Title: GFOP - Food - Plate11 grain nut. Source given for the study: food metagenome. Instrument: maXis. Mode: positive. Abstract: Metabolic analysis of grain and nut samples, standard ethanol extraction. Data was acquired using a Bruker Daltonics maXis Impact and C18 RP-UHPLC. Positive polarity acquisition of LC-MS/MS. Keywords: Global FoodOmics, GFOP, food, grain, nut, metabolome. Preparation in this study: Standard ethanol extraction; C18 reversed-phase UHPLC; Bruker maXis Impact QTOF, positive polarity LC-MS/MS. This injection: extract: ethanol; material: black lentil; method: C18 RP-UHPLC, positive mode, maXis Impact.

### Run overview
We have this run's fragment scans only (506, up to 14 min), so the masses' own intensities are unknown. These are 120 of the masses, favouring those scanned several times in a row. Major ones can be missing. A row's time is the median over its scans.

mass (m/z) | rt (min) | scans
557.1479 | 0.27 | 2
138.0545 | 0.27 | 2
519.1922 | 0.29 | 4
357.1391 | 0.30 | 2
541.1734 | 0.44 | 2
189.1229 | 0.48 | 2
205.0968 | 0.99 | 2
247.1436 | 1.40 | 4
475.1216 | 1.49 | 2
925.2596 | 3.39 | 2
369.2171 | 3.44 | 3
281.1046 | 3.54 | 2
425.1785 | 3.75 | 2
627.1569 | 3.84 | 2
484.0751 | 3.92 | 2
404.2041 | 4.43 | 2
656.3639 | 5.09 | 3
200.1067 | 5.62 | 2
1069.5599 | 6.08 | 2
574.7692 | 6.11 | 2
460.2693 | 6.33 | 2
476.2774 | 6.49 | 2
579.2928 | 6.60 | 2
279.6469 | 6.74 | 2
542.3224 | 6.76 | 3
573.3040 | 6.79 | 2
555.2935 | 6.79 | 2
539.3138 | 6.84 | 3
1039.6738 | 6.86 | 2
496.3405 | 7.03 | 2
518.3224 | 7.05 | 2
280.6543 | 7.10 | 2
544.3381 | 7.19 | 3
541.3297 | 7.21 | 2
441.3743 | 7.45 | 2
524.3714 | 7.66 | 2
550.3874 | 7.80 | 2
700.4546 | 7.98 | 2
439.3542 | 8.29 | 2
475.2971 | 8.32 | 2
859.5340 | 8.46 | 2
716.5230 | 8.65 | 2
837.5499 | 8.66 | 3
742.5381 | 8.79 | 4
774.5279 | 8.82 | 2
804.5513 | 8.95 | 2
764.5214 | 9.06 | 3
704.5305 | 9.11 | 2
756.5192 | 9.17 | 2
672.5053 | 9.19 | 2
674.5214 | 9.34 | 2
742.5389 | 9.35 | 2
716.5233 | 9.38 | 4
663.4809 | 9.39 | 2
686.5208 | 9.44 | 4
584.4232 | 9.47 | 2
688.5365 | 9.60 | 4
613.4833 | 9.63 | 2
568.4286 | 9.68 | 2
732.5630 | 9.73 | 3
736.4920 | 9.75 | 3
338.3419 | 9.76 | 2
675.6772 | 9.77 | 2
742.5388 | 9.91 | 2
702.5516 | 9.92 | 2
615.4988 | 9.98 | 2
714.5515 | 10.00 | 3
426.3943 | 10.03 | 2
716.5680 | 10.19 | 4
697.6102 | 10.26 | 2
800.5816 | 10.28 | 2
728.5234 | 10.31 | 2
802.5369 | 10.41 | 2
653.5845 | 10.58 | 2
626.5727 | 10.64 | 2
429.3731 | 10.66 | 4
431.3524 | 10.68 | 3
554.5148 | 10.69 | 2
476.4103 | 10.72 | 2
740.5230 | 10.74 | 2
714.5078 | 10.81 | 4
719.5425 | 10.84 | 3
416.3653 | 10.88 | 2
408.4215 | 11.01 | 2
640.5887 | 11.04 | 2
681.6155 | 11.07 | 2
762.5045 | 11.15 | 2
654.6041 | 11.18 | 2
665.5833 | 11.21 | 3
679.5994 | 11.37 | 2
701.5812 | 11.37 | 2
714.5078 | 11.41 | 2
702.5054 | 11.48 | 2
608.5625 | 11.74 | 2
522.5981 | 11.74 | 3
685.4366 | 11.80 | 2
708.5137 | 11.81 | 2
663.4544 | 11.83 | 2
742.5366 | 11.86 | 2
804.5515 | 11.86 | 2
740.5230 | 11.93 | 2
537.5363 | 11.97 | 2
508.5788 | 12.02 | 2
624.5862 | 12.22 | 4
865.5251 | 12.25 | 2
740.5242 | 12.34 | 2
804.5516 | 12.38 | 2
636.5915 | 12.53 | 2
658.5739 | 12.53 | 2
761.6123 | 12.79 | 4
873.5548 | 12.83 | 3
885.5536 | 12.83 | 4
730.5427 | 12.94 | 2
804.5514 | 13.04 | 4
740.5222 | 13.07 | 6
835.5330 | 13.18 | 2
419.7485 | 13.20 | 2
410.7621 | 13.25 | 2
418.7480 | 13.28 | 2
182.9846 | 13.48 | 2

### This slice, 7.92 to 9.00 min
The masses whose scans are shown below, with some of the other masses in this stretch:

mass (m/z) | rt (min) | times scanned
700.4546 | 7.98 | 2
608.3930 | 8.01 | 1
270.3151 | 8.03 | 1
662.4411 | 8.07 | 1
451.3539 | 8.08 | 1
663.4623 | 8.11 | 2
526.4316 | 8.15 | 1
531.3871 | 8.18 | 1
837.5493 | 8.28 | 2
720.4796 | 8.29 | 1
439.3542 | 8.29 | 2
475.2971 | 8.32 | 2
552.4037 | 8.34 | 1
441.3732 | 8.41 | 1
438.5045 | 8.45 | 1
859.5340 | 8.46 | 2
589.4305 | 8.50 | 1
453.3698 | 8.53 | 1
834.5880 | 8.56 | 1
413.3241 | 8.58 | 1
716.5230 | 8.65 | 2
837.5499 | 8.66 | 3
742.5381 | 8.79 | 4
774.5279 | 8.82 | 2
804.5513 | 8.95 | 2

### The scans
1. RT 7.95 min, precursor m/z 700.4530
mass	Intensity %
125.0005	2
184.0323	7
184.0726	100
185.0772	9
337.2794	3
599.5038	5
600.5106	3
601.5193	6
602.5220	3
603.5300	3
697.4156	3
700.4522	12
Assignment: Best ion formula, uncertain: C37H67NO9P+. This scan alone may not settle the call.
Peak assignments: m/z 700.4522 C37H67NO9P+ precursor | m/z 184.0726 C5H15NO4P+

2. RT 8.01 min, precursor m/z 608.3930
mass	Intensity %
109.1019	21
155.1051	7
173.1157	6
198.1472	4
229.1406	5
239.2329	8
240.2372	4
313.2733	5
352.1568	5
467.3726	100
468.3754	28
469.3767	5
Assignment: Neutral losses: C2H8NO4P to 467.3726. Fragments with one fitting formula: 109.1019 C8H13+.

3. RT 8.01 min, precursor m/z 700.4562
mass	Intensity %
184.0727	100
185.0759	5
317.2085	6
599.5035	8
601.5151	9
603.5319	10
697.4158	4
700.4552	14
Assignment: Best ion formula, uncertain: C37H67NO9P+. Likely class: Glycerophospholipids.
Peak assignments: m/z 700.4552 C37H67NO9P+ precursor | m/z 184.0727 C5H15NO4P+

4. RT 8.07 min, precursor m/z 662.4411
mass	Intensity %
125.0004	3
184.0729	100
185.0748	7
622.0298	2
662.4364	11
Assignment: Probably PS O-28:2, C34H64NO9P, as [M+H]+.
Peak assignments: m/z 662.4364 C34H65NO9P+ precursor | m/z 184.0729 C5H15NO4P+

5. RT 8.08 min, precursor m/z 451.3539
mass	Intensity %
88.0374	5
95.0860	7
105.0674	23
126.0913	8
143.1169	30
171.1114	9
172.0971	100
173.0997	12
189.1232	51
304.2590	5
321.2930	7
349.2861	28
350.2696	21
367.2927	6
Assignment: C26H47N2O4+; most likely C26H46N2O4 as [M+H]+. No structure assigned. Likely class: Carboxylic acids and derivatives.
Peak assignments: m/z 367.2927 C21H39N2O3+ (C5H8O lost) | m/z 350.2696 C21H36NO3+ | m/z 349.2861 C21H37N2O2+ | m/z 189.1232 C8H17N2O3+ | m/z 172.0971 C8H14NO3+ | m/z 143.1169 C7H15N2O+ | m/z 126.0913 C7H12NO+ | m/z 95.0860 C7H11+

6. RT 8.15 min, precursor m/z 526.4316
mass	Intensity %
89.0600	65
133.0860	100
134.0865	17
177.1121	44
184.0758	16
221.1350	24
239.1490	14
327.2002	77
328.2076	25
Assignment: C27H60NO8+; most likely C27H56O8 as [M+NH4]+. No structure assigned. Likely class: Organooxygen compounds.
Structure candidates for C27H56O8 [M+NH4]+, most likely first: CCCCCCCCCCCCCOCCOCCOCCOCCOCCOCCOCCO: 19% | CCCCCCCCCCCC(C)OCCOCCOCCOCCOCCOCCOCCO (in silico): 10% | something else: 71%
Peak assignments: m/z 327.2002 C14H31O8+ | m/z 239.1490 C10H23O6+

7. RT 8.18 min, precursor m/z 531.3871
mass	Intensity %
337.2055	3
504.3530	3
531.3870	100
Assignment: Comes out with scan 6, and together they fit one molecule, C27H56O8, as [M+NH4]+ there and [M+Na]+ here. So this ion is probably C27H56NaO8+.

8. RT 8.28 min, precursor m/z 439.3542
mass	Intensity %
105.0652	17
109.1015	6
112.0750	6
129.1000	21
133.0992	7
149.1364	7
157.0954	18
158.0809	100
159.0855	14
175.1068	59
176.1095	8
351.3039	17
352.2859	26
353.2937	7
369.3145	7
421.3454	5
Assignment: C25H47N2O4+; most likely C25H46N2O4 as [M+H]+. No structure assigned. Likely class: Carboxylic acids and derivatives.
Peak assignments: m/z 353.2937 C24H37N2+ | m/z 352.2859 C21H38NO3+ (C4H9NO lost) | m/z 175.1068 C7H15N2O3+ | m/z 158.0809 C7H12NO3+ | m/z 112.0750 C6H10NO+ | m/z 109.1015 C8H13+ | m/z 105.0652 C3H9N2O2+

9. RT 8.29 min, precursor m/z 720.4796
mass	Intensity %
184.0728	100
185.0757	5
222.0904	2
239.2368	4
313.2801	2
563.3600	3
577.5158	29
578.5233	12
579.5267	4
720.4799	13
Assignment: Lipid PS 31:1 (C37H70NO10P, [M+H]+); chains and positions are not fixed.
Peak assignments: m/z 720.4799 C37H71NO10P+ precursor | m/z 239.2368 C16H31O+ | m/z 184.0728 C5H15NO4P+

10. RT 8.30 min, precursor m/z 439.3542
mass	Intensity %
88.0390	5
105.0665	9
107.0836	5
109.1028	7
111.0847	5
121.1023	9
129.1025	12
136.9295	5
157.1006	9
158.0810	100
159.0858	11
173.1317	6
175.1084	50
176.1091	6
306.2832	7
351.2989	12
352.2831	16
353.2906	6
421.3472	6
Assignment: C25H47N2O4+; most likely C25H46N2O4 as [M+H]+. No structure assigned. Likely class: Carboxylic acids and derivatives.
Peak assignments: m/z 352.2831 C21H38NO3+ (C4H9NO lost) | m/z 351.2989 C21H39N2O2+ (C4H8O2 lost) | m/z 175.1084 C7H15N2O3+ | m/z 173.1317 C13H17+ | m/z 158.0810 C7H12NO3+ | m/z 157.1006 C12H13+ | m/z 129.1025 C6H13N2O+ | m/z 105.0665 C3H9N2O2+ | m/z 88.0390 C3H6NO2+

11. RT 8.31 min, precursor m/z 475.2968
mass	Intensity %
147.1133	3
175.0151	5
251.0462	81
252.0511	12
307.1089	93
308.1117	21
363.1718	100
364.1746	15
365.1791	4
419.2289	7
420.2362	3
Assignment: C28H44O4P+; most likely C28H43O4P as [M+H]+. No structure assigned.
Peak assignments: m/z 363.1718 C20H28O4P+ | m/z 307.1089 C16H20O4P+ | m/z 251.0462 C12H12O4P+ | m/z 175.0151 C6H8O4P+

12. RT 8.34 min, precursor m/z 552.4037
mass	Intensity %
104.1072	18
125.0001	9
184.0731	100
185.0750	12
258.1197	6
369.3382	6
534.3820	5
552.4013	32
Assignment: lysophosphatidylcholine; LPC 20:0; C28H58NO7P; [M+H]+. The spectrum gives chain length, not branching or attachment site.
Peak assignments: m/z 552.4013 C28H59NO7P+ precursor | m/z 184.0731 C5H15NO4P+ | m/z 125.0001 C2H6O4P+ | m/z 104.1072 C5H14NO+

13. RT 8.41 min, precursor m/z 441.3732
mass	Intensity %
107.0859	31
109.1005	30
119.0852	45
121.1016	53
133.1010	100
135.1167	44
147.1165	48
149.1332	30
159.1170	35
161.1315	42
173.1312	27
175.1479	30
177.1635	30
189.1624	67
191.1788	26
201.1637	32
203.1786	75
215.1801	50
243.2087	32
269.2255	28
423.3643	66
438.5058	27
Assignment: Composition C30H49O2+; not identified further.
Peak assignments: m/z 269.2255 C20H29+ | m/z 215.1801 C16H23+ | m/z 203.1786 C15H23+ | m/z 201.1637 C15H21+ | m/z 191.1788 C14H23+ | m/z 189.1624 C14H21+ | m/z 177.1635 C13H21+ | m/z 175.1479 C13H19+ | m/z 173.1312 C13H17+ | m/z 161.1315 C12H17+ | m/z 159.1170 C12H15+ | m/z 149.1332 C11H17+ | m/z 147.1165 C11H15+ | m/z 135.1167 C10H15+ | m/z 133.1010 C10H13+ | m/z 121.1016 C9H13+ | m/z 119.0852 C9H11+ | m/z 109.1005 C8H13+ | m/z 107.0859 C8H11+

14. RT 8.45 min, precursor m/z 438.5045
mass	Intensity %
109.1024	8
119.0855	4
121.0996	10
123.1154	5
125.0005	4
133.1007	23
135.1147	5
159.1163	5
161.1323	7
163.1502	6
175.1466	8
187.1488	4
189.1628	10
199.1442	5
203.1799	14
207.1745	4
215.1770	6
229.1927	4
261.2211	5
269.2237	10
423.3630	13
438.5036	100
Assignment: Fragments with one fitting formula: 161.1323 C12H17+, 159.1163 C12H15+, 133.1007 C10H13+, 119.0855 C9H11+.

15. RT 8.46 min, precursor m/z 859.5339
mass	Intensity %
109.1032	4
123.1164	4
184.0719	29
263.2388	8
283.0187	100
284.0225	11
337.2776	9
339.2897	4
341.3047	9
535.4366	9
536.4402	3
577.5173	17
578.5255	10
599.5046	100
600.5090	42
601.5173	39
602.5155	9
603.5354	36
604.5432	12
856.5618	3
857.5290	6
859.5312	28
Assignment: Probably PI 34:1, C43H81O13P, as [M+Na]+. This ion alone may not settle the call.
Peak assignments: m/z 604.5432 C39H72O4+• | m/z 603.5354 C39H71O4+ | m/z 599.5046 C39H67O4+ | m/z 535.4366 C33H59O5+ | m/z 341.3047 C21H41O3+ | m/z 339.2897 C21H39O3+ | m/z 283.0187 C6H13NaO9P+ | m/z 123.1164 C9H15+

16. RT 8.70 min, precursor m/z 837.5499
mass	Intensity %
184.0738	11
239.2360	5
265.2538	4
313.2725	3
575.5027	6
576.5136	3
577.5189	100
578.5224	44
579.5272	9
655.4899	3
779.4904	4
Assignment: C43H82O13P+; most likely C43H81O13P as [M+H]+. No structure assigned.
Peak assignments: m/z 577.5189 C37H69O4+ | m/z 575.5027 C37H67O4+ | m/z 265.2538 C18H33O+ | m/z 239.2360 C16H31O+

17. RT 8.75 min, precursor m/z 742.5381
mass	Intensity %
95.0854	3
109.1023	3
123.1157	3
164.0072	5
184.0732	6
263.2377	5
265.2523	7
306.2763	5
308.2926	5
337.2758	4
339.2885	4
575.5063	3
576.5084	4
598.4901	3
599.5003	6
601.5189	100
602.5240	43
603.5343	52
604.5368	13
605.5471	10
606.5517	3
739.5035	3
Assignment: Composition C41H77NO8P+; not identified further. Likely class: Glycerophospholipids.
Peak assignments: m/z 605.5471 C39H73O4+ | m/z 603.5343 C39H71O4+ | m/z 601.5189 C39H69O4+ | m/z 599.5003 C39H67O4+ | m/z 308.2926 C20H38NO+ | m/z 265.2523 C18H33O+ | m/z 263.2377 C18H31O+ | m/z 184.0732 C5H15NO4P+

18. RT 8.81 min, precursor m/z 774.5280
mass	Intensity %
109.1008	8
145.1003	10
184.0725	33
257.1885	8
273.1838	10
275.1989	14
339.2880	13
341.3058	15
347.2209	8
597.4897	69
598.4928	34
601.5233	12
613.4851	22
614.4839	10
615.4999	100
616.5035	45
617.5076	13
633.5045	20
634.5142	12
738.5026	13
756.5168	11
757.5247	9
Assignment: Best ion formula, uncertain: C41H77NO10P+.
Peak assignments: m/z 756.5168 C41H75NO9P+ (H2O lost) | m/z 738.5026 C41H73NO8P+ (2 H2O lost) | m/z 634.5142 C35H73NO6P+ | m/z 633.5045 C39H69O6+ | m/z 615.4999 C39H67O5+ | m/z 613.4851 C39H65O5+ | m/z 597.4897 C39H65O4+ | m/z 347.2209 C21H31O4+ | m/z 341.3058 C21H41O3+ | m/z 339.2880 C21H39O3+ | m/z 275.1989 C18H27O2+ | m/z 273.1838 C18H25O2+ | m/z 257.1885 C18H25O+ | m/z 184.0725 C5H15NO4P+ | m/z 145.1003 C11H13+ | m/z 109.1008 C8H13+

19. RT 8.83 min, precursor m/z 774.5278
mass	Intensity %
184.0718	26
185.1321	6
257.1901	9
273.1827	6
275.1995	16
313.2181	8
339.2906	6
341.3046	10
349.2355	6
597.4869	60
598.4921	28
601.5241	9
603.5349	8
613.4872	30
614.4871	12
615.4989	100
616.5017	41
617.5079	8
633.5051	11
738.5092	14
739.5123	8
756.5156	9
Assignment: Best ion formula, uncertain: C41H77NO10P+.
Peak assignments: m/z 756.5156 C41H75NO9P+ (H2O lost) | m/z 738.5092 C41H73NO8P+ (2 H2O lost) | m/z 633.5051 C39H69O6+ | m/z 615.4989 C39H67O5+ | m/z 614.4871 C35H69NO5P+ | m/z 603.5349 C39H71O4+ | m/z 349.2355 C21H33O4+ | m/z 341.3046 C21H41O3+ | m/z 339.2906 C21H39O3+ | m/z 275.1995 C18H27O2+ | m/z 257.1901 C18H25O+ | m/z 185.1321 C14H17+

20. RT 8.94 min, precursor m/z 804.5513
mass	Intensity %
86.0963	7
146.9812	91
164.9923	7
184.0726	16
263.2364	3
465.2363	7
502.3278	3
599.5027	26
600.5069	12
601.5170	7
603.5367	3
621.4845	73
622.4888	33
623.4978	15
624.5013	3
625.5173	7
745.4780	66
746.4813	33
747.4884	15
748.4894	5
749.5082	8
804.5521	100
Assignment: C44H80NNaO8P+; most likely C44H80NO8P as [M+Na]+. No structure assigned. Likely class: Glycerophospholipids.
Peak assignments: m/z 804.5521 C44H80NNaO8P+ precursor | m/z 747.4884 C41H73NaO8P+ (C3H7N lost) | m/z 746.4813 C41H72NaO8P+• | m/z 745.4780 C41H71NaO8P+ (C3H9N lost) | m/z 465.2363 C23H39NaO6P+ | m/z 164.9923 C2H7NaO5P+ | m/z 146.9812 C2H5NaO4P+ | m/z 86.0963 C5H12N+

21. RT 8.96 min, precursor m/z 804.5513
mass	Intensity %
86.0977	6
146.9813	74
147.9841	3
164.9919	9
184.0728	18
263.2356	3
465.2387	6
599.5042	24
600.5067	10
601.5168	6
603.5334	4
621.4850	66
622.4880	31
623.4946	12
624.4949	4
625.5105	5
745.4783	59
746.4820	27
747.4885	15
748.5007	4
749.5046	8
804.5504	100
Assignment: C44H80NNaO8P+; most likely C44H80NO8P as [M+Na]+. No structure assigned. Likely class: Glycerophospholipids.
Peak assignments: m/z 804.5504 C44H80NNaO8P+ precursor | m/z 749.5046 C41H75NaO8P+ (C3H5N lost) | m/z 747.4885 C41H73NaO8P+ (C3H7N lost) | m/z 745.4783 C41H71NaO8P+ (C3H9N lost) | m/z 599.5042 C39H67O4+ | m/z 164.9919 C2H7NaO5P+ | m/z 146.9813 C2H5NaO4P+

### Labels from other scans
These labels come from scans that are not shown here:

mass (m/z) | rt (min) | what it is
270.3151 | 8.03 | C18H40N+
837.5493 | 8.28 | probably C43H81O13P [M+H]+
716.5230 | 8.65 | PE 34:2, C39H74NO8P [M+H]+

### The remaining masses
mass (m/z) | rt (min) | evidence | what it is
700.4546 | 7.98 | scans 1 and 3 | tentatively C37H67NO9P+
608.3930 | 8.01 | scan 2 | unknown
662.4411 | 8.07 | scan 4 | likely PS O-28:2, C34H64NO9P [M+H]+
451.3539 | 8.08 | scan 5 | probably C26H46N2O4 [M+H]+
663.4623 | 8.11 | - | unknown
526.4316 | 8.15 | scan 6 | probably C27H56O8 [M+NH4]+
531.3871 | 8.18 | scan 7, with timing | probably [M+Na]+ of the molecule that gives 526.4316 (C27H56O8)
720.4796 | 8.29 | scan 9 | PS 31:1, C37H70NO10P [M+H]+
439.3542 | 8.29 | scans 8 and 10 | probably C25H46N2O4 [M+H]+
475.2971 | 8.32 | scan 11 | probably C28H43O4P [M+H]+
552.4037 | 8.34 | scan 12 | LPC 20:0, C28H58NO7P [M+H]+
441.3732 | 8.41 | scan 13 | C30H49O2+
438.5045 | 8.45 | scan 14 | unknown
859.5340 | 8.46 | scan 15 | likely PI 34:1, C43H81O13P [M+Na]+
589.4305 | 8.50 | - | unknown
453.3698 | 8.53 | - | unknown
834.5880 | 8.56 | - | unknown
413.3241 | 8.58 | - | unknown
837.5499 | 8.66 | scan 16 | probably C43H81O13P [M+H]+
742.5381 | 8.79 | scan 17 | C41H77NO8P+
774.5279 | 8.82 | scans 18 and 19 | tentatively C41H77NO10P+
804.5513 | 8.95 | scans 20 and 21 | probably C44H80NO8P [M+Na]+

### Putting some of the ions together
- At 8.15 min, 2 masses probably come from one molecule, C27H56O8: 526.4316 [M+NH4]+ and 531.3871 [M+Na]+.